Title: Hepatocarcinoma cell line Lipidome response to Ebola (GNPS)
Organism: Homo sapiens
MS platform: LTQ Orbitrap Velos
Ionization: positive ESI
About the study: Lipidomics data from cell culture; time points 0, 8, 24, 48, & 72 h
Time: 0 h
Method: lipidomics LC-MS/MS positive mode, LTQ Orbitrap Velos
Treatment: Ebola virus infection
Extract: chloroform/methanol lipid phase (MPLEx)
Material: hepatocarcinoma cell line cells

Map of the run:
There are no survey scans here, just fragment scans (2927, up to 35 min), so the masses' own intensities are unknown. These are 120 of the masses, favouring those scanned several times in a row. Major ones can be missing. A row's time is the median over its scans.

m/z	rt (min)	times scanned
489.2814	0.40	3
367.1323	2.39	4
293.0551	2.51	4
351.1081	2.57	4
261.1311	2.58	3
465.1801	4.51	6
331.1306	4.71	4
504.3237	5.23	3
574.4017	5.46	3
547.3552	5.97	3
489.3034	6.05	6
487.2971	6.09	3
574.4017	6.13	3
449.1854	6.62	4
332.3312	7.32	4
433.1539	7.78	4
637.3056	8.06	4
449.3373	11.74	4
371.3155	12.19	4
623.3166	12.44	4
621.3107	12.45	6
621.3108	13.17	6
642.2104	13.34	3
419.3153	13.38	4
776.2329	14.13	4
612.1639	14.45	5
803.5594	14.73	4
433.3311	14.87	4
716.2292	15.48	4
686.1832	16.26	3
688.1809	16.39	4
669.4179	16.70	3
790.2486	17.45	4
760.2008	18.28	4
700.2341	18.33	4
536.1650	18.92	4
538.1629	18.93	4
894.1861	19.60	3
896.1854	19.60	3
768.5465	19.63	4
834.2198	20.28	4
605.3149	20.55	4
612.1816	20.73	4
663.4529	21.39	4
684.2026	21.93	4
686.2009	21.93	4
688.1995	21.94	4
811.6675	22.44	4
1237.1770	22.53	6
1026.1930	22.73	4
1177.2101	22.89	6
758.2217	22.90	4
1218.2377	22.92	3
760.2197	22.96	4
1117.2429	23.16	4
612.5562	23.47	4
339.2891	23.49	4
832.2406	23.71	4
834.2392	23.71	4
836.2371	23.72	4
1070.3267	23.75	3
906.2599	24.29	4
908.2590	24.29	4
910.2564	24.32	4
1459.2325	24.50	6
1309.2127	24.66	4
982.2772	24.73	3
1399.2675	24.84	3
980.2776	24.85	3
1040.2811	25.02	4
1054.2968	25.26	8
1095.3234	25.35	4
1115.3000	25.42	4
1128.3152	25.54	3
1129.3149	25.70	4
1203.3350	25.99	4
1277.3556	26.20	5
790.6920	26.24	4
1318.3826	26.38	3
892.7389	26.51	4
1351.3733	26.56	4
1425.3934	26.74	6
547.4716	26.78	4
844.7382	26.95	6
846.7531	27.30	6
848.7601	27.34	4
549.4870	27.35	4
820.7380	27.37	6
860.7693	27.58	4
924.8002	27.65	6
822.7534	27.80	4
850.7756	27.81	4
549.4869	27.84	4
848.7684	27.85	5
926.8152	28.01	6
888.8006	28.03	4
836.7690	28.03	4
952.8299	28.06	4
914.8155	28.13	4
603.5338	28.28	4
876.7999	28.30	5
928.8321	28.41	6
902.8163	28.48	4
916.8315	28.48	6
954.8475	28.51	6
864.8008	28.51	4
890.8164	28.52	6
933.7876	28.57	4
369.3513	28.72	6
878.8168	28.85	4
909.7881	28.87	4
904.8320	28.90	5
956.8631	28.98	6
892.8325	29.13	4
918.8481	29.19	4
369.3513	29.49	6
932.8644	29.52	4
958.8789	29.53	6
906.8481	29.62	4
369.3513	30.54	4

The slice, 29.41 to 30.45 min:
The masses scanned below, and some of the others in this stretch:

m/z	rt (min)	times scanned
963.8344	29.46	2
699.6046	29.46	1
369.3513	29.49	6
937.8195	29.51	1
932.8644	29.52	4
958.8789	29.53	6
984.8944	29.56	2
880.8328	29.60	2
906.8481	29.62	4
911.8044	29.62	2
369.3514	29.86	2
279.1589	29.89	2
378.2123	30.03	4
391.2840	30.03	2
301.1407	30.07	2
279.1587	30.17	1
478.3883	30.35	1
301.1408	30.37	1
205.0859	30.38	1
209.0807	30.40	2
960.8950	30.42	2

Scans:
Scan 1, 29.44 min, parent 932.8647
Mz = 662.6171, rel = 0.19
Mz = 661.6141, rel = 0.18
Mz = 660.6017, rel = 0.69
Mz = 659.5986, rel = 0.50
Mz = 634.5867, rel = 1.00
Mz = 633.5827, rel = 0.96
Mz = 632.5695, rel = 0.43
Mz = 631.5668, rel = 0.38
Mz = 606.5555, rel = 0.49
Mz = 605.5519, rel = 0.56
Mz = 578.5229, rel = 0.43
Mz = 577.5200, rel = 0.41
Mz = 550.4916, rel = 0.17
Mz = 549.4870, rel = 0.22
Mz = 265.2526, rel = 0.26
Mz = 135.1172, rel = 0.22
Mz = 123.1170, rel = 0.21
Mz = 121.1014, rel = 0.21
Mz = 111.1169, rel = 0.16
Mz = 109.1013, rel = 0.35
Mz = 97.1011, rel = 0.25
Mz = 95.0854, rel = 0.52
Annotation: Level 3: TG 56:2 | C59H110O6 | [M+NH4]+.
Annotated peaks: 95.0854: C7H11+ | 97.1011: C7H13+ | 109.1013: C8H13+ | 111.1169: C8H15+ | 121.1014: C9H13+ | 123.1170: C9H15+ | 135.1172: C10H15+ | 265.2526: C18H33O+ | 549.4870: C35H65O4+ | 577.5200: C37H69O4+ | 605.5519: C39H73O4+ | 631.5668: C41H75O4+ | 633.5827: C41H77O4+ | 659.5986: C43H79O4+ | 661.6141: C43H81O4+

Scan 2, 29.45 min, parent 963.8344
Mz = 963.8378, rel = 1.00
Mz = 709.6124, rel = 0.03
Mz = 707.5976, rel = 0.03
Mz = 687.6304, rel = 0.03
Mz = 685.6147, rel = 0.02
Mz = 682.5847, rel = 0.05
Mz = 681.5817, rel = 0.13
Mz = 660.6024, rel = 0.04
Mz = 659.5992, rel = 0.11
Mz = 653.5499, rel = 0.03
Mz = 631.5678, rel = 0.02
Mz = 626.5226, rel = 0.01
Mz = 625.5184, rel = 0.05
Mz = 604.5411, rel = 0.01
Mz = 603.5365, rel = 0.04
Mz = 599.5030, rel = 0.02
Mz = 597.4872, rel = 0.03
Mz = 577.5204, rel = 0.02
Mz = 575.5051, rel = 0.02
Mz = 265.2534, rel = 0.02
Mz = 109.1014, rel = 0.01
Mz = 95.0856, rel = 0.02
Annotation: Ion formula probably C61H112NaO6+.
Annotated peaks: 95.0856: C7H11+ | 109.1014: C8H13+ | 265.2534: C18H33O+ | 575.5051: C37H67O4+ | 577.5204: C37H69O4+ | 603.5365: C39H71O4+ | 631.5678: C41H75O4+ | 659.5992: C43H79O4+ | 685.6147: C45H81O4+ | 687.6304: C45H83O4+ | 707.5976: C45H80NaO4+ | 963.8378: C61H112NaO6+ (precursor)

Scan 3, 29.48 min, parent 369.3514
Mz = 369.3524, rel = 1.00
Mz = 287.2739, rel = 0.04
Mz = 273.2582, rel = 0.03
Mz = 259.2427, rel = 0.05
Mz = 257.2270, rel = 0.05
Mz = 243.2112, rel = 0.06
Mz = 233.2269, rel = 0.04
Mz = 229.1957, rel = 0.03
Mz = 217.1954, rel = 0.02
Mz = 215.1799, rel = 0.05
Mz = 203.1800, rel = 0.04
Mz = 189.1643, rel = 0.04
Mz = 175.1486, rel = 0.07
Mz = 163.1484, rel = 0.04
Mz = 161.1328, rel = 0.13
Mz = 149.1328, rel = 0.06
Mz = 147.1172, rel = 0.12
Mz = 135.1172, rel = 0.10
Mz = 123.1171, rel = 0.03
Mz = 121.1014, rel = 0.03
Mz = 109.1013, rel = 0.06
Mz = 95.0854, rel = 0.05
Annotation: Ion formula C27H45+; adduct and structure open. Confidence 1.00. Likely class: Steroids and steroid derivatives.
Annotated peaks: 95.0854: C7H11+ | 109.1013: C8H13+ | 121.1014: C9H13+ | 123.1171: C9H15+ | 135.1172: C10H15+ | 147.1172: C11H15+ | 149.1328: C11H17+ | 161.1328: C12H17+ | 163.1484: C12H19+ | 175.1486: C13H19+ | 189.1643: C14H21+ | 203.1800: C15H23+ | 215.1799: C16H23+ | 217.1954: C16H25+ | 229.1957: C17H25+ | 233.2269: C17H29+ | 243.2112: C18H27+ | 257.2270: C19H29+ | 259.2427: C19H31+ | 273.2582: C20H33+ (loss of C7H12) | 287.2739: C21H35+ (loss of C6H10) | 369.3524: C27H45+ (precursor)

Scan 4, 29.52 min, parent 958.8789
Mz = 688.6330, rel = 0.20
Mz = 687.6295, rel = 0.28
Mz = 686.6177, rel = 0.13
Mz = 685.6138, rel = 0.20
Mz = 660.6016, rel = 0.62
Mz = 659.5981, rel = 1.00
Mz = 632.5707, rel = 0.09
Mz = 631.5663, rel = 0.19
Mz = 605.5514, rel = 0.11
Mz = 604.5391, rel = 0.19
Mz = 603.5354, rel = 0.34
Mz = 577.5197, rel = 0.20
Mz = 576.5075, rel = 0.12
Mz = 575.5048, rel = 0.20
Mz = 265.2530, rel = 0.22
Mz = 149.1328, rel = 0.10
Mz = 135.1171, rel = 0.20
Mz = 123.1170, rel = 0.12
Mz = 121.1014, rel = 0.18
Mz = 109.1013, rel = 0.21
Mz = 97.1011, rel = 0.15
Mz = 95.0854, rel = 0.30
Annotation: Level 3: TG 58:3 | C61H112O6 | [M+NH4]+.
Annotated peaks: 95.0854: C7H11+ | 97.1011: C7H13+ | 109.1013: C8H13+ | 121.1014: C9H13+ | 123.1170: C9H15+ | 135.1171: C10H15+ | 149.1328: C11H17+ | 265.2530: C18H33O+ | 575.5048: C37H67O4+ | 577.5197: C37H69O4+ | 603.5354: C39H71O4+ | 605.5514: C39H73O4+ | 631.5663: C41H75O4+ | 659.5981: C43H79O4+ | 685.6138: C45H81O4+ | 687.6295: C45H83O4+

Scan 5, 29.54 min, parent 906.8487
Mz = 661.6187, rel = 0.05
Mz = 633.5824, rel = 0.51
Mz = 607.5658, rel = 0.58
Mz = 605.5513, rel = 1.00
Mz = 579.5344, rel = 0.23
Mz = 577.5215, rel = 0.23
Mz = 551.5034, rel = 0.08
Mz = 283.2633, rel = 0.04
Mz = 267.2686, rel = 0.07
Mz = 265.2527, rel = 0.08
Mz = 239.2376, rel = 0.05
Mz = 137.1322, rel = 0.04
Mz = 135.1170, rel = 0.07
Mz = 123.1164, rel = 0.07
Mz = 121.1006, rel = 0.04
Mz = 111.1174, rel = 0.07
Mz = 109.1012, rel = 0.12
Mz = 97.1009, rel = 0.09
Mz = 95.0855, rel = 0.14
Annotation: [M+NH4]+ of TG 54:1, C57H108O6 (rule-based lipid annotation). Only the total of carbons and double bonds is known.
Annotated peaks: 95.0855: C7H11+ | 97.1009: C7H13+ | 109.1012: C8H13+ | 111.1174: C8H15+ | 121.1006: C9H13+ | 123.1164: C9H15+ | 135.1170: C10H15+ | 137.1322: C10H17+ | 239.2376: C16H31O+ | 265.2527: C18H33O+ | 267.2686: C18H35O+ | 283.2633: C18H35O2+ | 551.5034: C35H67O4+ | 577.5215: C37H69O4+ | 579.5344: C37H71O4+ | 605.5513: C39H73O4+ | 607.5658: C39H75O4+ | 633.5824: C41H77O4+

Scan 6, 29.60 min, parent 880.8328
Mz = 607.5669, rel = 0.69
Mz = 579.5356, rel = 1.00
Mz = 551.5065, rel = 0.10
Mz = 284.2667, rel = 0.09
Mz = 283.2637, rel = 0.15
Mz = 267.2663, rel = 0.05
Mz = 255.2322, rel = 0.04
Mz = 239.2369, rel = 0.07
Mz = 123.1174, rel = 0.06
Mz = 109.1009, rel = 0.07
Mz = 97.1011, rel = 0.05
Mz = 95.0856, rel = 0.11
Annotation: [M+NH4]+ of TG 52:0, C55H106O6 (rule-based lipid annotation).
Annotated peaks: 95.0856: C7H11+ | 97.1011: C7H13+ | 109.1009: C8H13+ | 123.1174: C9H15+ | 239.2369: C16H31O+ | 255.2322: C16H31O2+ | 283.2637: C18H35O2+ | 579.5356: C37H71O4+ | 607.5669: C39H75O4+

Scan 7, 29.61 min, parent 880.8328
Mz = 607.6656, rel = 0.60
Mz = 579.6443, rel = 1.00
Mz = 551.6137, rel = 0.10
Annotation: Ion formula C55H110NO6+; adduct and structure open. Confidence 0.98.
Annotated peaks: 551.6137: C38H79O+ | 579.6443: C40H83O+

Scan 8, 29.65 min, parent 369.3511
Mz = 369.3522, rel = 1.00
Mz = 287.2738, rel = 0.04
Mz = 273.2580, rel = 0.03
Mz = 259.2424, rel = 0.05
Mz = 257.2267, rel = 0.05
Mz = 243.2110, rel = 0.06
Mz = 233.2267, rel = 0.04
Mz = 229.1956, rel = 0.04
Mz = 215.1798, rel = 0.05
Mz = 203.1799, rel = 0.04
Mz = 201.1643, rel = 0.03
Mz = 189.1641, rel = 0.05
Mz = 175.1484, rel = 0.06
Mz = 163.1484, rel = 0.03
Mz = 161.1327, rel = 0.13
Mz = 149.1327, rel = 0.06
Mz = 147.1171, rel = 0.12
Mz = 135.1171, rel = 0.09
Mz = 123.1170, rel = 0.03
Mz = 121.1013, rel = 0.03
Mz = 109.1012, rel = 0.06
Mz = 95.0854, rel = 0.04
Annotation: Ion formula C27H45+; adduct and structure open. Confidence 1.00. Likely class: Steroids and steroid derivatives.
Annotated peaks: 95.0854: C7H11+ | 109.1012: C8H13+ | 121.1013: C9H13+ | 123.1170: C9H15+ | 135.1171: C10H15+ | 147.1171: C11H15+ | 149.1327: C11H17+ | 161.1327: C12H17+ | 163.1484: C12H19+ | 175.1484: C13H19+ | 189.1641: C14H21+ | 201.1643: C15H21+ | 203.1799: C15H23+ | 215.1798: C16H23+ | 229.1956: C17H25+ | 233.2267: C17H29+ | 243.2110: C18H27+ | 257.2267: C19H29+ | 259.2424: C19H31+ | 273.2580: C20H33+ (loss of C7H12) | 287.2738: C21H35+ (loss of C6H10) | 369.3522: C27H45+ (precursor)

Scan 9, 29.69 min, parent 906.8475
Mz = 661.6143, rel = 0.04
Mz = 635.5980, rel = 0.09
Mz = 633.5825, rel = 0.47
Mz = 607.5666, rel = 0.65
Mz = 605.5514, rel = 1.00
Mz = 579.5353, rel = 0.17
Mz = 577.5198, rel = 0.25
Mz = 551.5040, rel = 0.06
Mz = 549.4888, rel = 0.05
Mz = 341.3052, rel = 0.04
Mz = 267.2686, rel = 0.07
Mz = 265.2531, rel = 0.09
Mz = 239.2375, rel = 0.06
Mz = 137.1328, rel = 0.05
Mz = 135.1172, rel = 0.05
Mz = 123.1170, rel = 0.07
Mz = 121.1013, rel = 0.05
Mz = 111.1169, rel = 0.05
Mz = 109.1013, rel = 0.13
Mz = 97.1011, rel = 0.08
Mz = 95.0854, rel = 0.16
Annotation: Level 3: TG 54:1 | C57H108O6 | [M+NH4]+.
Annotated peaks: 95.0854: C7H11+ | 97.1011: C7H13+ | 109.1013: C8H13+ | 111.1169: C8H15+ | 121.1013: C9H13+ | 123.1170: C9H15+ | 135.1172: C10H15+ | 137.1328: C10H17+ | 239.2375: C16H31O+ | 265.2531: C18H33O+ | 267.2686: C18H35O+ | 341.3052: C21H41O3+ | 549.4888: C35H65O4+ | 551.5040: C35H67O4+ | 577.5198: C37H69O4+ | 579.5353: C37H71O4+ | 605.5514: C39H73O4+ | 607.5666: C39H75O4+ | 633.5825: C41H77O4+ | 635.5980: C41H79O4+ | 661.6143: C43H81O4+

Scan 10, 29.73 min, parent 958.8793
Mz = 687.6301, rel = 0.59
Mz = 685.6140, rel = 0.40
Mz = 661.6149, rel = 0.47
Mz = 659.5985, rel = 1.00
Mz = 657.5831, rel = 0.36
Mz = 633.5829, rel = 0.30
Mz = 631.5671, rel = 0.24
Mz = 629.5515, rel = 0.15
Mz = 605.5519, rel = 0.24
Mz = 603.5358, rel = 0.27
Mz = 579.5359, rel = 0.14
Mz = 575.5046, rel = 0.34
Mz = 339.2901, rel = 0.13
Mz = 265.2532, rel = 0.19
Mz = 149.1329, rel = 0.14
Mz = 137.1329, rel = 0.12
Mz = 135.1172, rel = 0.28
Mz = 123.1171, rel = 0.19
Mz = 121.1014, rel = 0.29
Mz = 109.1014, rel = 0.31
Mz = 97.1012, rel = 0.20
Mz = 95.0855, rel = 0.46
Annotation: Lipid: TG 58:3 (C61H112O6, [M+NH4]+).
Annotated peaks: 95.0855: C7H11+ | 97.1012: C7H13+ | 109.1014: C8H13+ | 121.1014: C9H13+ | 123.1171: C9H15+ | 135.1172: C10H15+ | 137.1329: C10H17+ | 149.1329: C11H17+ | 265.2532: C18H33O+ | 339.2901: C21H39O3+ | 575.5046: C37H67O4+ | 579.5359: C37H71O4+ | 603.5358: C39H71O4+ | 605.5519: C39H73O4+ | 629.5515: C41H73O4+ | 631.5671: C41H75O4+ | 633.5829: C41H77O4+ | 657.5831: C43H77O4+ | 659.5985: C43H79O4+ | 661.6149: C43H81O4+ | 685.6140: C45H81O4+ | 687.6301: C45H83O4+

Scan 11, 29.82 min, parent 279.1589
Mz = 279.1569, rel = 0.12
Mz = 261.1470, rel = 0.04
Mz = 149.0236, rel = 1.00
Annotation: C16H23O4+; most likely C16H22O4 as [M+H]+. No structure assigned. Confidence 0.93. Likely class: Benzene and substituted derivatives.
Structure candidates for C16H22O4 [M+H]+, most likely first: Dibutyl phthalate, CCCCOC(=O)c1ccccc1C(=O)OCCCC: 0.29 | Diisobutyl phthalate, CC(C)COC(=O)c1ccccc1C(=O)OCC(C)C: 0.08 | Octyl hydrogen phthalate, CCCCCCCCOC(=O)c1ccccc1C(=O)O: 0.07 | MEHP, CCCCC(CC)COC(=O)c1ccccc1C(=O)O: 0.06 | other: 0.50
Annotated peaks: 149.0236: C8H5O3+ | 279.1569: C16H23O4+ (precursor)

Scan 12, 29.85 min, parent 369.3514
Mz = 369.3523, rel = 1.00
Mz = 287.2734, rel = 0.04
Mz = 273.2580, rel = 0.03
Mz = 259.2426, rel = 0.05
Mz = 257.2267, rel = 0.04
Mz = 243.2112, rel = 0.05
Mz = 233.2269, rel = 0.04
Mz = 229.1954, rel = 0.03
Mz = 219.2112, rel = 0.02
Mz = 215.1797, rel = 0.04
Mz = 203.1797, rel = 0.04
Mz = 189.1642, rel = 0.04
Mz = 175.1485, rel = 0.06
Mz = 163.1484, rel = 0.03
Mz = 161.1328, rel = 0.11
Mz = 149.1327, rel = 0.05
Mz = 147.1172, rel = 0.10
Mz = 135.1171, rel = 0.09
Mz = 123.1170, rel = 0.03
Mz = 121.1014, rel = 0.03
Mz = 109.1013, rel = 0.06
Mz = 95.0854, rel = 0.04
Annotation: Ion formula C27H45+; adduct and structure open. Confidence 1.00. Likely class: Steroids and steroid derivatives.
Annotated peaks: 95.0854: C7H11+ | 109.1013: C8H13+ | 121.1014: C9H13+ | 123.1170: C9H15+ | 135.1171: C10H15+ | 147.1172: C11H15+ | 149.1327: C11H17+ | 161.1328: C12H17+ | 163.1484: C12H19+ | 175.1485: C13H19+ | 189.1642: C14H21+ | 203.1797: C15H23+ | 215.1797: C16H23+ | 219.2112: C16H27+ | 229.1954: C17H25+ | 233.2269: C17H29+ | 243.2112: C18H27+ | 257.2267: C19H29+ | 259.2426: C19H31+ | 273.2580: C20H33+ (loss of C7H12) | 287.2734: C21H35+ (loss of C6H10) | 369.3523: C27H45+ (precursor)

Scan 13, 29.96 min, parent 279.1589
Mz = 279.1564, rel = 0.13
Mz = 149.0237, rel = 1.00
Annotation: C16H23O4+; most likely C16H22O4 as [M+H]+. No structure assigned. Confidence 0.95.
Structure candidates for C16H22O4 [M+H]+, most likely first: Dibutyl phthalate, CCCCOC(=O)c1ccccc1C(=O)OCCCC: 0.29 | Diisobutyl phthalate, CC(C)COC(=O)c1ccccc1C(=O)OCC(C)C: 0.07 | Octyl hydrogen phthalate, CCCCCCCCOC(=O)c1ccccc1C(=O)O: 0.07 | other: 0.57
Annotated peaks: 149.0237: C8H5O3+ | 279.1564: C16H23O4+ (precursor)

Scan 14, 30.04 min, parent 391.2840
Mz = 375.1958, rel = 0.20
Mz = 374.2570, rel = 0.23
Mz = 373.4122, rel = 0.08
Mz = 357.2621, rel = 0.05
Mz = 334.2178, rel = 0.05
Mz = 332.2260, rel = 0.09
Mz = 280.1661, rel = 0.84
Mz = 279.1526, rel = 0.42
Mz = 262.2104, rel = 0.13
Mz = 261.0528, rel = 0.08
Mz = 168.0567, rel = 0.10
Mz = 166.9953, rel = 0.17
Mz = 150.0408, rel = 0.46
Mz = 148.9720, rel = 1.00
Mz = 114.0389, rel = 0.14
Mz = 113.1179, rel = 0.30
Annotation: Ion formula probably C24H39O4+. A better scan would help confirm this. Some main peaks are unassigned, so the spectrum may be mixed.

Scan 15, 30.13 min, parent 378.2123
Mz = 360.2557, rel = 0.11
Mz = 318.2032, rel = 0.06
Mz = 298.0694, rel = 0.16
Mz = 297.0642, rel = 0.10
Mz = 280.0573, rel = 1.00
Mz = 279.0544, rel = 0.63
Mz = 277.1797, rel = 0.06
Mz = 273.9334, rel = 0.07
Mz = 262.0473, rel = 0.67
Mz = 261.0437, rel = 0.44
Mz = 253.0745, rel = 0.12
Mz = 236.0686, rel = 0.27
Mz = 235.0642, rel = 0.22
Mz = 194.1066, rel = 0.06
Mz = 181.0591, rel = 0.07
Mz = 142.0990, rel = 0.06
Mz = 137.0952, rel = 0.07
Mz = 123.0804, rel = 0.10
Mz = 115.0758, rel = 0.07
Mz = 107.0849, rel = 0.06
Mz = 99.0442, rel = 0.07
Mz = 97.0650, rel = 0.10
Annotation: Ion formula probably C17H32NO8+. The call may need more than this one scan.

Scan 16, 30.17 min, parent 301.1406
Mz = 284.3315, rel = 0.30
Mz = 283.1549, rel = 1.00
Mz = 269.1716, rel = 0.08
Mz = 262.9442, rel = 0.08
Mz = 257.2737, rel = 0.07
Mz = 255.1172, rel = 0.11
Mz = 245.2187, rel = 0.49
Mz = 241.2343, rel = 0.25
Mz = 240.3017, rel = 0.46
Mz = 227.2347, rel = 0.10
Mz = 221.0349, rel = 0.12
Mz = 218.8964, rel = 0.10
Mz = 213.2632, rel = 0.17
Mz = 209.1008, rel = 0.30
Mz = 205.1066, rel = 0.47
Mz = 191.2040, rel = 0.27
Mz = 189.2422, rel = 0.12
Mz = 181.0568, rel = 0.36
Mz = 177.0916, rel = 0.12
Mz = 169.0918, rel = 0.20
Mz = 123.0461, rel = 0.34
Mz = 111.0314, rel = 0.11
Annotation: Ion formula C16H22NaO4+; adduct and structure open. Another ion of the same compound would help confirm this. Some main peaks are unassigned, so the spectrum may be mixed.

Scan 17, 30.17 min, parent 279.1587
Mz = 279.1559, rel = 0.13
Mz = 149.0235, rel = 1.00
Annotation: C16H23O4+; most likely C16H22O4 as [M+H]+. No structure assigned. Confidence 0.95.
Structure candidates for C16H22O4 [M+H]+, most likely first: Dibutyl phthalate, CCCCOC(=O)c1ccccc1C(=O)OCCCC: 0.29 | Diisobutyl phthalate, CC(C)COC(=O)c1ccccc1C(=O)OCC(C)C: 0.07 | Octyl hydrogen phthalate, CCCCCCCCOC(=O)c1ccccc1C(=O)O: 0.07 | other: 0.57
Annotated peaks: 149.0235: C8H5O3+

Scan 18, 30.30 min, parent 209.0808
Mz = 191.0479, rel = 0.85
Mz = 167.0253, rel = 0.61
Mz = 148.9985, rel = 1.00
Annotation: Likely calcium adduct ion: CaC5H17N2O4+. Confidence 0.74.

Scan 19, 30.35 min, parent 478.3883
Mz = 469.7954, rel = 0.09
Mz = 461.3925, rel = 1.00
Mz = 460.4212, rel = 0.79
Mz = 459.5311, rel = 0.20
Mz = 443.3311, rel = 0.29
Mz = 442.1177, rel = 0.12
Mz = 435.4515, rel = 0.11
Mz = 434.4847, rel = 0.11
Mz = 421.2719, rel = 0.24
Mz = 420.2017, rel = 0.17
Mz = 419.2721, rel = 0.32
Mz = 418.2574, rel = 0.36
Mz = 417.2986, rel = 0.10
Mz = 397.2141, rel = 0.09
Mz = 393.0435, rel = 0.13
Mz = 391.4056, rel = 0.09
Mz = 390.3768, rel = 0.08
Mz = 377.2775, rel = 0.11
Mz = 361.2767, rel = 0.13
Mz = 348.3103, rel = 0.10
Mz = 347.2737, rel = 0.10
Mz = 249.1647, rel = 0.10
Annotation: Ion formula probably C29H52NO4+. Some main peaks are unassigned, so the spectrum may be mixed.

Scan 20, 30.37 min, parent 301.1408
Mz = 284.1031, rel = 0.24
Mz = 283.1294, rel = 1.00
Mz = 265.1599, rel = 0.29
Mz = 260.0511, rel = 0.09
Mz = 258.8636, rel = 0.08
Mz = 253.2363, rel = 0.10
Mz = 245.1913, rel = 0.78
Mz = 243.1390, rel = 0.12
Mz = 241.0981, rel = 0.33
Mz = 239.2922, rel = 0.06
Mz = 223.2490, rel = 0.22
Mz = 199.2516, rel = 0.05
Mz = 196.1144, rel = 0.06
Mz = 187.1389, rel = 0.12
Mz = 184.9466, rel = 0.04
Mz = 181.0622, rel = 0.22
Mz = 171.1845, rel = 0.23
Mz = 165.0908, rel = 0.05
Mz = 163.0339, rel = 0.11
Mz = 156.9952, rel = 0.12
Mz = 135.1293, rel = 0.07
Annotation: Ion formula probably C16H22NaO4+.

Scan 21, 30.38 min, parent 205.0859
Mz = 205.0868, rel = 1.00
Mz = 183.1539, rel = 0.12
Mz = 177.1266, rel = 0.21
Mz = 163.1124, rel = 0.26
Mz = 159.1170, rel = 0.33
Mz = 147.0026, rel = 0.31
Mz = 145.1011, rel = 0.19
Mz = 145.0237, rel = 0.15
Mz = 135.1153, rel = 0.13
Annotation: Ion formula probably C12H13O3+. A better scan would help confirm this.

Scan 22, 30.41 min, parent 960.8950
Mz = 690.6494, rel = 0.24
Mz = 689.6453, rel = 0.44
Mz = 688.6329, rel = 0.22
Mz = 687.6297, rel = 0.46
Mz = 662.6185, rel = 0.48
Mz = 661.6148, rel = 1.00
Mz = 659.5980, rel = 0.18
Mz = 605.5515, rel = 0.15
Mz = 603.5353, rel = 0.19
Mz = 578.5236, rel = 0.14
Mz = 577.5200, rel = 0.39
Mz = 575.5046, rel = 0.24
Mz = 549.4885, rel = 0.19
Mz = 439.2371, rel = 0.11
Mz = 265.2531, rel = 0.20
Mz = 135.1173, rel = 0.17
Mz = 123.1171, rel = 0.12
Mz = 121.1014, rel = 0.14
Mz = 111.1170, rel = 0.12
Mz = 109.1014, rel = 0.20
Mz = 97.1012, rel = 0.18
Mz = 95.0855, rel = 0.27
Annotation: [M+NH4]+ of TG 58:2, C61H114O6 (rule-based lipid annotation).
Annotated peaks: 95.0855: C7H11+ | 97.1012: C7H13+ | 109.1014: C8H13+ | 111.1170: C8H15+ | 121.1014: C9H13+ | 123.1171: C9H15+ | 135.1173: C10H15+ | 265.2531: C18H33O+ | 549.4885: C35H65O4+ | 575.5046: C37H67O4+ | 577.5200: C37H69O4+ | 603.5353: C39H71O4+ | 605.5515: C39H73O4+ | 659.5980: C43H79O4+ | 661.6148: C43H81O4+ | 687.6297: C45H83O4+ | 689.6453: C45H85O4+

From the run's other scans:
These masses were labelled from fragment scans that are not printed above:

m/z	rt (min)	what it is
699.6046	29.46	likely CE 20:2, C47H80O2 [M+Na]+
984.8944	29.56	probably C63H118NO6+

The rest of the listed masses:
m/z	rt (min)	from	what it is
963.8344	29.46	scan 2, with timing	probably [M+Na]+ of the molecule that gives 958.8789 (TG 58:3)
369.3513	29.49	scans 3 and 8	C27H45+
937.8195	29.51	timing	probably [M+Na]+ of the molecule that gives 932.8644 (TG 56:2)
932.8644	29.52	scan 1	TG 56:2, C59H110O6 [M+NH4]+
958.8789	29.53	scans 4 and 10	TG 58:3, C61H112O6 [M+NH4]+
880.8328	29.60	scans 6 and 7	TG 52:0, C55H106O6 [M+NH4]+
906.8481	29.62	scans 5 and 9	TG 54:1, C57H108O6 [M+NH4]+
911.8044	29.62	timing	probably [M+Na]+ of the molecule that gives 906.8481 (TG 54:1)
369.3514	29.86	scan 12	C27H45+
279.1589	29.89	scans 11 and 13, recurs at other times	probably C16H22O4 [M+H]+ (perhaps background, or a peak's tail)
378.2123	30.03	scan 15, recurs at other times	tentatively C17H32NO8+ (perhaps background, or a peak's tail)
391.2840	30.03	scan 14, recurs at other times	tentatively C24H39O4+ (the spectrum may be mixed) (perhaps background, or a peak's tail)
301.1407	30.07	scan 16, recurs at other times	probably C16H22NaO4+ (the spectrum may be mixed) (perhaps background, or a peak's tail)
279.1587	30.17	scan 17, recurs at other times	probably C16H22O4 [M+H]+ (perhaps background, or a peak's tail)
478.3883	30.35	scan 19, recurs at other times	tentatively C29H52NO4+ (the spectrum may be mixed) (perhaps background, or a peak's tail)
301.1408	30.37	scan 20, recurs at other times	tentatively C16H22NaO4+ (perhaps background, or a peak's tail)
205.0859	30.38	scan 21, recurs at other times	tentatively C12H13O3+ (perhaps background, or a peak's tail)
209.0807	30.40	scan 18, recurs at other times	probably a calcium adduct ion (perhaps background, or a peak's tail)
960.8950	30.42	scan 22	TG 58:2, C61H114O6 [M+NH4]+

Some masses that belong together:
- At 29.52 min, 2 masses probably come from one molecule, TG 56:2 (C59H110O6): 932.8644 [M+NH4]+ and 937.8195 [M+Na]+.
- At 29.53 min, 2 masses probably come from one molecule, TG 58:3 (C61H112O6): 958.8789 [M+NH4]+ and 963.8344 [M+Na]+.
- At 29.62 min, 2 masses probably come from one molecule, TG 54:1 (C57H108O6): 906.8481 [M+NH4]+ and 911.8044 [M+Na]+.